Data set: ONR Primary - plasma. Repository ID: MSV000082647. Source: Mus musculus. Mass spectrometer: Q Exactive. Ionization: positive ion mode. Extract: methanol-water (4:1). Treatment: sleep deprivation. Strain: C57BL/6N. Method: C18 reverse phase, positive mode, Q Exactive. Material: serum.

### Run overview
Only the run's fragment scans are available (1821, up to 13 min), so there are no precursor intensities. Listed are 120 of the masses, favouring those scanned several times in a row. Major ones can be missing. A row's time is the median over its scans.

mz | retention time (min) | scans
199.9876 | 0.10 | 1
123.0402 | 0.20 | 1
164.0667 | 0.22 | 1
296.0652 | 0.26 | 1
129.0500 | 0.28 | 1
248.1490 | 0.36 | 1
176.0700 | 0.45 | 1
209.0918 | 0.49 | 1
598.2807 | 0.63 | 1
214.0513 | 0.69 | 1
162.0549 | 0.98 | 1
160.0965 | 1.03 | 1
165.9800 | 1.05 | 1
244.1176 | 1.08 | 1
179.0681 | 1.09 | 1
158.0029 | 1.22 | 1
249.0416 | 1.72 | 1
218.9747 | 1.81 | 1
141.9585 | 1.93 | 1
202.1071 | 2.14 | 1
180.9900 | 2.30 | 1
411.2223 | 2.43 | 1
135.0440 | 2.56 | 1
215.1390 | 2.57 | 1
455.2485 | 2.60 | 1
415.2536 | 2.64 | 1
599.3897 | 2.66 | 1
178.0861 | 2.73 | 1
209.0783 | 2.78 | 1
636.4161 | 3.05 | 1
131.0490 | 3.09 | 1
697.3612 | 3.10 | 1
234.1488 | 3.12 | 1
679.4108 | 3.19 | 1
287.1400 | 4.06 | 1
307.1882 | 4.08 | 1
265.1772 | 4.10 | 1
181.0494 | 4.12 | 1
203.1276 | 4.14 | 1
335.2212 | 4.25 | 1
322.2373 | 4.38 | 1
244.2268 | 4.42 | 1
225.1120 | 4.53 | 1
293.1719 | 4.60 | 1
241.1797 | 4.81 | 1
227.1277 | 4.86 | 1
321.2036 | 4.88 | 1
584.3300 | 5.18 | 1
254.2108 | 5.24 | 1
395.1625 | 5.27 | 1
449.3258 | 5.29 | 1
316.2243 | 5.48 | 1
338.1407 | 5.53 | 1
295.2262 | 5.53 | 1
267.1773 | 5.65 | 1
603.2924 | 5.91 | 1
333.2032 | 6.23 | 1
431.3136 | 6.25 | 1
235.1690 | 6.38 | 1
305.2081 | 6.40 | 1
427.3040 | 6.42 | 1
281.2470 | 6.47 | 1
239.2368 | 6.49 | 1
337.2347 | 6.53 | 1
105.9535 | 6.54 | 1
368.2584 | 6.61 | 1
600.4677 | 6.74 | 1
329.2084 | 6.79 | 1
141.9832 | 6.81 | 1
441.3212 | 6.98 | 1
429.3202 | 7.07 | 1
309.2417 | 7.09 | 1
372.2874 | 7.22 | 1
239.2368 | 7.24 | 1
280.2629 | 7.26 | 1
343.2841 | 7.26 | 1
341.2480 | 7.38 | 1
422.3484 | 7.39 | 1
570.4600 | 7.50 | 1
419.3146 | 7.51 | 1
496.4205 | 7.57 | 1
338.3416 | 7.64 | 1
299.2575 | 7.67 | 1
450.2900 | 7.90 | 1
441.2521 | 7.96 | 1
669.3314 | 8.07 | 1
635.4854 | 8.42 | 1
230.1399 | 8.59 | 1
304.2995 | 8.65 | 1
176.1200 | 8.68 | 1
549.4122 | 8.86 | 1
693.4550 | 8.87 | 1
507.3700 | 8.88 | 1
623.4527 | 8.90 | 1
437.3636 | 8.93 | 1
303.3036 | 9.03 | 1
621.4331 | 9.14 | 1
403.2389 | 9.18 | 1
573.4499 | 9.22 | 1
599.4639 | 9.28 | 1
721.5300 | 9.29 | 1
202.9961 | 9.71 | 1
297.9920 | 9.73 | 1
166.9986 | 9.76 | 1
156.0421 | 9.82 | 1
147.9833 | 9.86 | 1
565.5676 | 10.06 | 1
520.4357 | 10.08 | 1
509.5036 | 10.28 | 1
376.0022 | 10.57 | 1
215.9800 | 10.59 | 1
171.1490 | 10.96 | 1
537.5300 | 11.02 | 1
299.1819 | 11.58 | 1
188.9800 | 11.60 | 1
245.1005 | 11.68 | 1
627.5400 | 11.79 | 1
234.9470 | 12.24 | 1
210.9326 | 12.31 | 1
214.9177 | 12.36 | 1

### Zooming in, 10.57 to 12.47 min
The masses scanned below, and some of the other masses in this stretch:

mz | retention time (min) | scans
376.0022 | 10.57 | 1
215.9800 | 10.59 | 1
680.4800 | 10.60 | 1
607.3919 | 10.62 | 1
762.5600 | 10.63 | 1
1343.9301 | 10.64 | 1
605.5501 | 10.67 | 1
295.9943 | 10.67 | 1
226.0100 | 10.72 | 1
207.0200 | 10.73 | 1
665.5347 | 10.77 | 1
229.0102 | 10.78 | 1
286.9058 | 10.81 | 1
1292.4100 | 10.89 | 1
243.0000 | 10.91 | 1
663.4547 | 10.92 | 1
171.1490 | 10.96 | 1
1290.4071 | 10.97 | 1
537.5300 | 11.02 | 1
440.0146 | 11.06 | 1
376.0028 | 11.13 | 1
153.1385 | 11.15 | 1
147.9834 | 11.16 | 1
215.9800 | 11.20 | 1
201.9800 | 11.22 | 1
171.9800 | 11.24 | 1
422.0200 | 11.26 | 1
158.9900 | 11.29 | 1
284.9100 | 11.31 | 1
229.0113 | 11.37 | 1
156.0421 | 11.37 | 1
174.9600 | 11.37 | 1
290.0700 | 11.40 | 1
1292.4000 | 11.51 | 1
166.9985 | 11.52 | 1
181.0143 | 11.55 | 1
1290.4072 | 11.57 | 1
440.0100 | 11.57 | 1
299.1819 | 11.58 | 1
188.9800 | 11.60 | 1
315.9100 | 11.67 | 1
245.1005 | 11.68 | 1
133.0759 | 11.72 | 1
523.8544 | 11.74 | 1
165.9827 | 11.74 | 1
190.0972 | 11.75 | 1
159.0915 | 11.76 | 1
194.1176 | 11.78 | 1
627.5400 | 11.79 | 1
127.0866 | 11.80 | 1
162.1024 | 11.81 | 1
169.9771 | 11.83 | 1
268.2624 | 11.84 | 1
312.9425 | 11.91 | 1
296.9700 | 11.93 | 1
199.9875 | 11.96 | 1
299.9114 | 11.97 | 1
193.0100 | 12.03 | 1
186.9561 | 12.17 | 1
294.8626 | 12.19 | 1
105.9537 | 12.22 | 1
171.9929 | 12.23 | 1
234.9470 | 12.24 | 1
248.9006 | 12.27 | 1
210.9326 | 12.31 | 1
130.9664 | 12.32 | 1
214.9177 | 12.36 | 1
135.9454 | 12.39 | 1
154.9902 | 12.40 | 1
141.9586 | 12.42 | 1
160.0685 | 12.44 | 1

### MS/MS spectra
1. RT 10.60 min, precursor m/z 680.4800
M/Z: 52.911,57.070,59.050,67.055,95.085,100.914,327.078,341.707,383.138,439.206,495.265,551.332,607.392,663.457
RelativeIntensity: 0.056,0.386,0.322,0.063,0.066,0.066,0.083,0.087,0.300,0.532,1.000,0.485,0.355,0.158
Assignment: Likely Tris(2,4-di-tert-butylphenyl)phosphate, CC(C)(C)c1ccc(OP(=O)(Oc2ccc(C(C)(C)C)cc2C(C)(C)C)Oc2ccc(C(C)(C)C)cc2C(C)(C)C)c(C(C)(C)C)c1 (C42H63O4P, [M+NH4]+). (p = 0.82).
Possible structures for C42H63O4P [M+NH4]+ (probability):
- 0.82 Tris(2,4-di-tert-butylphenyl)phosphate, CC(C)(C)c1ccc(OP(=O)(Oc2ccc(C(C)(C)C)cc2C(C)(C)C)Oc2ccc(C(C)(C)C)cc2C(C)(C)C)c(C(C)(C)C)c1
- 0.18 something else
Peaks:
- 607.392 = C38H56O4P+ (loss of C4H11N)
- 495.265 = C30H40O4P+
- 327.078 = C18H16O4P+
- 95.085 = C7H11+
- 67.055 = C5H7+
- 59.050 = C3H7O+
- 57.070 = C4H9+

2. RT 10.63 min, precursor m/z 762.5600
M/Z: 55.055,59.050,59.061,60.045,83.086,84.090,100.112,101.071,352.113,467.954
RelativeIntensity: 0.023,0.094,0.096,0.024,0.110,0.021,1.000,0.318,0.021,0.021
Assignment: Low-mass fragments fit 101.071 C4H9N2O+, 100.112 C6H14N+, 83.086 C6H11+, 59.061 C2H7N2+, 59.050 C3H7O+. Formula: undetermined. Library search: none.

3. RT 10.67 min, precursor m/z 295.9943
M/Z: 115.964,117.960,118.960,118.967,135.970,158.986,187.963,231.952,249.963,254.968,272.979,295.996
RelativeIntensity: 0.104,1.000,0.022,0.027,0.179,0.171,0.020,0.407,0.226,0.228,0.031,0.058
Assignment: Likely inorganic or metal-containing ion. (p = 0.80)

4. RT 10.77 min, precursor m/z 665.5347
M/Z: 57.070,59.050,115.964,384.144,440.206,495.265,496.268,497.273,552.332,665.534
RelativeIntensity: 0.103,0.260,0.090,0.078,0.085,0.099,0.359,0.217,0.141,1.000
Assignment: Low-mass fragments fit 59.050 C3H7O+, 57.070 C4H9+. Formula: undetermined. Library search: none.

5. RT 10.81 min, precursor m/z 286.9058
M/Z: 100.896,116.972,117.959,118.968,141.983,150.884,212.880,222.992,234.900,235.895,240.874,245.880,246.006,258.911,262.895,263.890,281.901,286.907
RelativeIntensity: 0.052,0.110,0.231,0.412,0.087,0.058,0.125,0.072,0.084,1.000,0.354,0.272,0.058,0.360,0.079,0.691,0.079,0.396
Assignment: Likely inorganic or metal-containing ion. (p = 0.80)

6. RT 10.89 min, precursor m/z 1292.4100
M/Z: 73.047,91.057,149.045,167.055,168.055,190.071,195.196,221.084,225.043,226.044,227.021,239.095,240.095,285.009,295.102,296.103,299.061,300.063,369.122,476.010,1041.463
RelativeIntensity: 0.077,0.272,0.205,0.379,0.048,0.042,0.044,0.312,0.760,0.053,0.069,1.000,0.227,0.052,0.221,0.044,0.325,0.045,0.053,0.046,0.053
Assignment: Likely siloxane background ion. (p = 0.95)

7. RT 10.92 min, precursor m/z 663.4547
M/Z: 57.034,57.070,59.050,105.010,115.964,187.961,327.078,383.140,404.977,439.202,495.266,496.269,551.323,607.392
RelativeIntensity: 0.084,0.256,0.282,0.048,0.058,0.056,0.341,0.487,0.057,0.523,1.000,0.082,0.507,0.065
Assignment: Low-mass fragments fit 59.050 C3H7O+, 57.070 C4H9+, 57.034 C3H5O+. Formula: undetermined. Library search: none.

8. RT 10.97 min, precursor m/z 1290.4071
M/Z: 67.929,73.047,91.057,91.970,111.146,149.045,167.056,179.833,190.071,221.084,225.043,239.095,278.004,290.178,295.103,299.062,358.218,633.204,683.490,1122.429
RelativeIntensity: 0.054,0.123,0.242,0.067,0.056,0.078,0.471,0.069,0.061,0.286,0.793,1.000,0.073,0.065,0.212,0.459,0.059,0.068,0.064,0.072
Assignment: Likely siloxane background ion. (p = 0.95)

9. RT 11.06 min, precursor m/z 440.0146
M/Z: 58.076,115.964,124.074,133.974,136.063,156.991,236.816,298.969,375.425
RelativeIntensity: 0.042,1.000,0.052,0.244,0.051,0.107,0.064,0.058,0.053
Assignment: Likely inorganic or metal-containing ion. (p = 0.80)

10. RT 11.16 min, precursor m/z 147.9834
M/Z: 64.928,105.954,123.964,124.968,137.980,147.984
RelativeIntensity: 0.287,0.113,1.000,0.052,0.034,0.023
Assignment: Likely inorganic or metal-containing ion. (p = 0.80)

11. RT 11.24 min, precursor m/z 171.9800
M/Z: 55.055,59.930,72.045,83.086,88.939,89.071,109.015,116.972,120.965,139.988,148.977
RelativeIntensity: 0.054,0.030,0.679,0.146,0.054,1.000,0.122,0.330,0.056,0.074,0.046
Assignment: Formula: undetermined. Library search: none.

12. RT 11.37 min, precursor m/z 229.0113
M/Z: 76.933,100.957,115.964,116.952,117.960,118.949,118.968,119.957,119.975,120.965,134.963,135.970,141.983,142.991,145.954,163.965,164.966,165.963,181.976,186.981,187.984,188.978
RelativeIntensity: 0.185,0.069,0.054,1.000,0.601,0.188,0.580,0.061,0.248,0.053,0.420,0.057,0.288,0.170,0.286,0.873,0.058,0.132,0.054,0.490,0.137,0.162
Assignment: Likely inorganic or metal-containing ion. (p = 0.80)

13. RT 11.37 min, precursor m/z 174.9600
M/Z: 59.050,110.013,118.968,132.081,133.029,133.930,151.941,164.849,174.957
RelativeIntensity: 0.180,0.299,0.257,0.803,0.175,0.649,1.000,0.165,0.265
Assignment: Likely inorganic or metal-containing ion. (p = 0.80)

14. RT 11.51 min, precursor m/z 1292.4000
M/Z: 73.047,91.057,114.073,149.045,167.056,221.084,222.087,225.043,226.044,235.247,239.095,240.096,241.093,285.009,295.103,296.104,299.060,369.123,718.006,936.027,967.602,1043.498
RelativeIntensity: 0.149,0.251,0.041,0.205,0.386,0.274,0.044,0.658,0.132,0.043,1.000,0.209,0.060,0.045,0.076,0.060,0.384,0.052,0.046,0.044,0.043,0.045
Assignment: Likely siloxane background ion. (p = 0.95)

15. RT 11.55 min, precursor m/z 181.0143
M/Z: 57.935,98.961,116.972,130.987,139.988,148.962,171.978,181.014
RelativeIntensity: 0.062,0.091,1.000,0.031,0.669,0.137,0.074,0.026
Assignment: Likely inorganic or metal-containing ion. (p = 0.80)

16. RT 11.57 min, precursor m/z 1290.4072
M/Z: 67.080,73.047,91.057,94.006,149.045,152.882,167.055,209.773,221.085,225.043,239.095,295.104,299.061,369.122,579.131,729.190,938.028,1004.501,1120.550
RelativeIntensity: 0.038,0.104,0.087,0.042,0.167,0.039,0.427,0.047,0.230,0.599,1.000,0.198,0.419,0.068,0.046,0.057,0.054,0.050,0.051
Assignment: Likely siloxane background ion. (p = 0.95)

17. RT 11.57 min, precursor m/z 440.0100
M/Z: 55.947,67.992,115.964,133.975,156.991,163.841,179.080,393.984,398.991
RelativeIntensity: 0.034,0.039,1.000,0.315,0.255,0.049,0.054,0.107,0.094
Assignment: Likely inorganic or metal-containing ion. (p = 0.80)

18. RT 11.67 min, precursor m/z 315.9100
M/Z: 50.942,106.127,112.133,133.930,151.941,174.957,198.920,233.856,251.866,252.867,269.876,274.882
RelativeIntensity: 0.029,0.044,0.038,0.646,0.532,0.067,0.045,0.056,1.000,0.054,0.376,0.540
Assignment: Likely inorganic or metal-containing ion. (p = 0.80)

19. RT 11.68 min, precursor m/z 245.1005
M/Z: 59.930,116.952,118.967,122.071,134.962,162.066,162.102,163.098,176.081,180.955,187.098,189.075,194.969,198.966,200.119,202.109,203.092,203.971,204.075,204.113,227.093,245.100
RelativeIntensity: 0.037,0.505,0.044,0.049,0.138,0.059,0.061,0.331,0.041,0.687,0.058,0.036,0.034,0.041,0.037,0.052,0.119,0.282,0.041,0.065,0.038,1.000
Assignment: Tentative composition C10H14N4NaO2+. Another ion of the same compound would help confirm this.

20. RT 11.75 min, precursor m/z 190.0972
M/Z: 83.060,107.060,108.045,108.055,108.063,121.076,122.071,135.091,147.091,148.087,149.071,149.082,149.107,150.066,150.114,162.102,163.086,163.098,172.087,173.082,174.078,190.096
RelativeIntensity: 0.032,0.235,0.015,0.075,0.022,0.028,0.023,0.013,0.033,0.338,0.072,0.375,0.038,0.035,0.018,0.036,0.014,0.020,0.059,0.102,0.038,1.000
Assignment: Likely formula C10H11N3O ([M+H]+, ion C10H12N3O+). (p = 0.78).
Possible structures for C10H11N3O [M+H]+ (probability):
- 0.10 Cc1cc(C)n2c(=O)cc(C)nc2n1 (in silico)
- 0.90 something else
Peaks:
- 190.096 = C10H12N3O+ precursor
- 174.078 = C10H10N2O+•
- 172.087 = C10H10N3+ (loss of H2O)
- 162.102 = C9H12N3+ (loss of CO)
- 150.066 = C7H8N3O+ (loss of C3H4)
- 149.071 = C8H9N2O+ (loss of C2H3N)
- 148.087 = C8H10N3+ (loss of C2H2O)
- 147.091 = C9H11N2+ (loss of HNCO)
- 122.071 = C6H8N3+ (loss of C4H4O)
- 121.076 = C7H9N2+ (loss of C3H3NO)
- 108.055 = C5H6N3+ (loss of C5H6O)
- 108.045 = C6H6NO+ (loss of C4H6N2)
- 107.060 = C6H7N2+ (loss of C4H5NO)
- 83.060 = C4H7N2+

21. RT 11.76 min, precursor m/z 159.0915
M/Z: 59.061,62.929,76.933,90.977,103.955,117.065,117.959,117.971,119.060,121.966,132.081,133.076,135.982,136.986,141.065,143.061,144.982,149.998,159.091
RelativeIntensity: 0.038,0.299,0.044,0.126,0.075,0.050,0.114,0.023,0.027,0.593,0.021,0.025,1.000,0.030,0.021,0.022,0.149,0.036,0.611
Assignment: Tentative composition C10H11N2+. Another ion of the same compound would help confirm this. Some main peaks are unassigned, so the spectrum may be mixed.

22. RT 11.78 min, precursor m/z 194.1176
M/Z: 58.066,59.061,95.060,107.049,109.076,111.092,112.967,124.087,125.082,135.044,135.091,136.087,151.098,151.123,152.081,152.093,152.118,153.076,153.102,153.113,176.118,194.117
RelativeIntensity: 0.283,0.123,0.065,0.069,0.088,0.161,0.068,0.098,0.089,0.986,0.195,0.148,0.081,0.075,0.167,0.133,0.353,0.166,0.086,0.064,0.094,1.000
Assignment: Likely formula C11H15NO2 ([M+H]+, ion C11H16NO2+).

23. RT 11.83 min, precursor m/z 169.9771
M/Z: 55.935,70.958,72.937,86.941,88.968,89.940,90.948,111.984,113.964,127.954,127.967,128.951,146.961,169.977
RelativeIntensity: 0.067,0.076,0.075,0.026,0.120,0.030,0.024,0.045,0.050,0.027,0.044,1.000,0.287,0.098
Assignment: Likely inorganic or metal-containing ion. (p = 0.80)

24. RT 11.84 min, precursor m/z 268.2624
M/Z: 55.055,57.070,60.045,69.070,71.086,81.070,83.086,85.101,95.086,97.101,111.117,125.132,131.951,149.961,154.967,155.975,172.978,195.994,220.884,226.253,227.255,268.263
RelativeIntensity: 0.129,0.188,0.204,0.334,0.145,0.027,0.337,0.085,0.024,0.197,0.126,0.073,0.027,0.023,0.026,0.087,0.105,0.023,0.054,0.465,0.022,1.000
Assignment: Likely formula C17H33NO ([M+H]+, ion C17H34NO+). (p = 0.76).
Possible structures for C17H33NO [M+H]+ (probability):
- 0.26 N-[(E)-pentadec-2-enyl]acetamide, CCCCCCCCCCCCC=CCNC(C)=O
- 0.74 something else
Peaks:
- 268.263 = C17H34NO+ precursor
- 226.253 = C15H32N+ (loss of C2H2O)
- 125.132 = C9H17+
- 111.117 = C8H15+
- 97.101 = C7H13+
- 95.086 = C7H11+
- 85.101 = C6H13+
- 83.086 = C6H11+
- 81.070 = C6H9+
- 71.086 = C5H11+
- 69.070 = C5H9+
- 60.045 = C2H6NO+
- 57.070 = C4H9+
- 55.055 = C4H7+

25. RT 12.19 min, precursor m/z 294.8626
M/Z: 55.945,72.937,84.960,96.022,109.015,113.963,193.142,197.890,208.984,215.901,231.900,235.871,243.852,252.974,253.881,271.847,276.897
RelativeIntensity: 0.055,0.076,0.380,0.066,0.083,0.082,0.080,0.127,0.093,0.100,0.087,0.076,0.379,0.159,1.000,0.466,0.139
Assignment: Likely inorganic or metal-containing ion. (p = 0.80)

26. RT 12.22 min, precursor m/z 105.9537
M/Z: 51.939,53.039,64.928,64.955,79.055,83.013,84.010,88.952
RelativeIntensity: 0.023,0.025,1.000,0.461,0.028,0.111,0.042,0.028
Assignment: Likely inorganic or metal-containing ion. (p = 0.80)

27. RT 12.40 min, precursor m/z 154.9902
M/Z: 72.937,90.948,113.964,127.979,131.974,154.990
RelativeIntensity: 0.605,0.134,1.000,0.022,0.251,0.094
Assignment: Likely inorganic or metal-containing ion. (p = 0.80)

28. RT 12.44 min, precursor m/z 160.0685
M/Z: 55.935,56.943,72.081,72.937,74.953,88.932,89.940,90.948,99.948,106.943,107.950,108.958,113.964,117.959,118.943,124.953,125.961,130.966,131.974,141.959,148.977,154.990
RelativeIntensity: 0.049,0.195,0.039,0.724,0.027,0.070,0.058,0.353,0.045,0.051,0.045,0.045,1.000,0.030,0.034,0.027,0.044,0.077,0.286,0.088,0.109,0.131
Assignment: Likely inorganic or metal-containing ion. (p = 0.80)

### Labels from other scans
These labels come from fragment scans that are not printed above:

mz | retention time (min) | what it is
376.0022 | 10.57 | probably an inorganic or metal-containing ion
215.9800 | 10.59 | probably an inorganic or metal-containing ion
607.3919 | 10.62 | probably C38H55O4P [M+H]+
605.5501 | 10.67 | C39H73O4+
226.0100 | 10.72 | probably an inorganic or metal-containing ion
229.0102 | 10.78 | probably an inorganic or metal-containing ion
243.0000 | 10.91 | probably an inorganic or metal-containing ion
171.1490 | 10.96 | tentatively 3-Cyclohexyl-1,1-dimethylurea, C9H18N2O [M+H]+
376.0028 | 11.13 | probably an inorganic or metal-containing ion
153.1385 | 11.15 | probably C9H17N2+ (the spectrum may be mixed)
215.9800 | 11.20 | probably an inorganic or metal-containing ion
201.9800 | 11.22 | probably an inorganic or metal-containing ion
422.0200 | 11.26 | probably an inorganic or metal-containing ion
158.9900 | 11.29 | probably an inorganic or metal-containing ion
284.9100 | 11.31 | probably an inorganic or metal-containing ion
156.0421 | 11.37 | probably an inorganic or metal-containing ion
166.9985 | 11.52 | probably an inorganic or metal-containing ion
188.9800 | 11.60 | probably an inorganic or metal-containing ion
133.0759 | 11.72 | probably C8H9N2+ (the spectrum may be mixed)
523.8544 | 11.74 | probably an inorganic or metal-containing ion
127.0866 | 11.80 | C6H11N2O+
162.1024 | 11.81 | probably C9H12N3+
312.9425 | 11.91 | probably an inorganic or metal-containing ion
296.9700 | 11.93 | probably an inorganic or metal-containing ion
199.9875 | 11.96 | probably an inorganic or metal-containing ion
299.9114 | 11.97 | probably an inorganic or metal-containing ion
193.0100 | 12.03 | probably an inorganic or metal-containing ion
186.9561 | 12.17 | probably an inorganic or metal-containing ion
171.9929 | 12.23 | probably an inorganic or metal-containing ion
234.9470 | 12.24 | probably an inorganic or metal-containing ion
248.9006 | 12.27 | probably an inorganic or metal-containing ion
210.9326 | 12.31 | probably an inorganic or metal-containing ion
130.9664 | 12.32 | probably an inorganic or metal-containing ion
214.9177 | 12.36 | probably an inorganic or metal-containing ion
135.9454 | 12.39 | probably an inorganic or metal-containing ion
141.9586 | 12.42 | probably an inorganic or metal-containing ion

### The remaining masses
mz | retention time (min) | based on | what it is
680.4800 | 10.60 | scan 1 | likely Tris(2,4-di-tert-butylphenyl)phosphate, C42H63O4P [M+NH4]+, usually a lab contaminant
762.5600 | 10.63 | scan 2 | unknown
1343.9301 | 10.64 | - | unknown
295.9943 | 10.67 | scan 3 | probably an inorganic or metal-containing ion
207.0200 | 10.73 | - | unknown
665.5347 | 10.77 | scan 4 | unknown
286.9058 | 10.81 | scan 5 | probably an inorganic or metal-containing ion
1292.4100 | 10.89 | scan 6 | probably a siloxane background ion
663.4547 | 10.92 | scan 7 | unknown
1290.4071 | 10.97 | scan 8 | probably a siloxane background ion
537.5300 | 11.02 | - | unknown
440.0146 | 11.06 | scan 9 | probably an inorganic or metal-containing ion
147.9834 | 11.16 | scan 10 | probably an inorganic or metal-containing ion
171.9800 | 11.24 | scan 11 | unknown
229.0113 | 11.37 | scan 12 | probably an inorganic or metal-containing ion
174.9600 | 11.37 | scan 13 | probably an inorganic or metal-containing ion
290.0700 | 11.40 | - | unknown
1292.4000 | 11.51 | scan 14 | probably a siloxane background ion
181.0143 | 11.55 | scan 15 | probably an inorganic or metal-containing ion
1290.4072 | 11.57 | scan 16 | probably a siloxane background ion
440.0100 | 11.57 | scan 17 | probably an inorganic or metal-containing ion
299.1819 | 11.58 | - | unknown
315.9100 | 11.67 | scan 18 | probably an inorganic or metal-containing ion
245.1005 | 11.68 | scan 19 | tentatively C10H14N4NaO2+
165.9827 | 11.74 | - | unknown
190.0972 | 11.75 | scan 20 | probably C10H11N3O [M+H]+
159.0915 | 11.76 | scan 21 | tentatively C10H11N2+ (the spectrum may be mixed)
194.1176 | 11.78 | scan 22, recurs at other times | probably C11H15NO2 [M+H]+ (perhaps background, or a peak's tail)
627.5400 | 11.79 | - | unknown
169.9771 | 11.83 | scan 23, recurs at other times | probably an inorganic or metal-containing ion (perhaps background, or a peak's tail)
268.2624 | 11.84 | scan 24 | probably C17H33NO [M+H]+
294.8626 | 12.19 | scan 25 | probably an inorganic or metal-containing ion
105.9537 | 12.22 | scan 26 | probably an inorganic or metal-containing ion
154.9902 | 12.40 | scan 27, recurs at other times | probably an inorganic or metal-containing ion (perhaps background, or a peak's tail)
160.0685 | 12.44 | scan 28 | probably an inorganic or metal-containing ion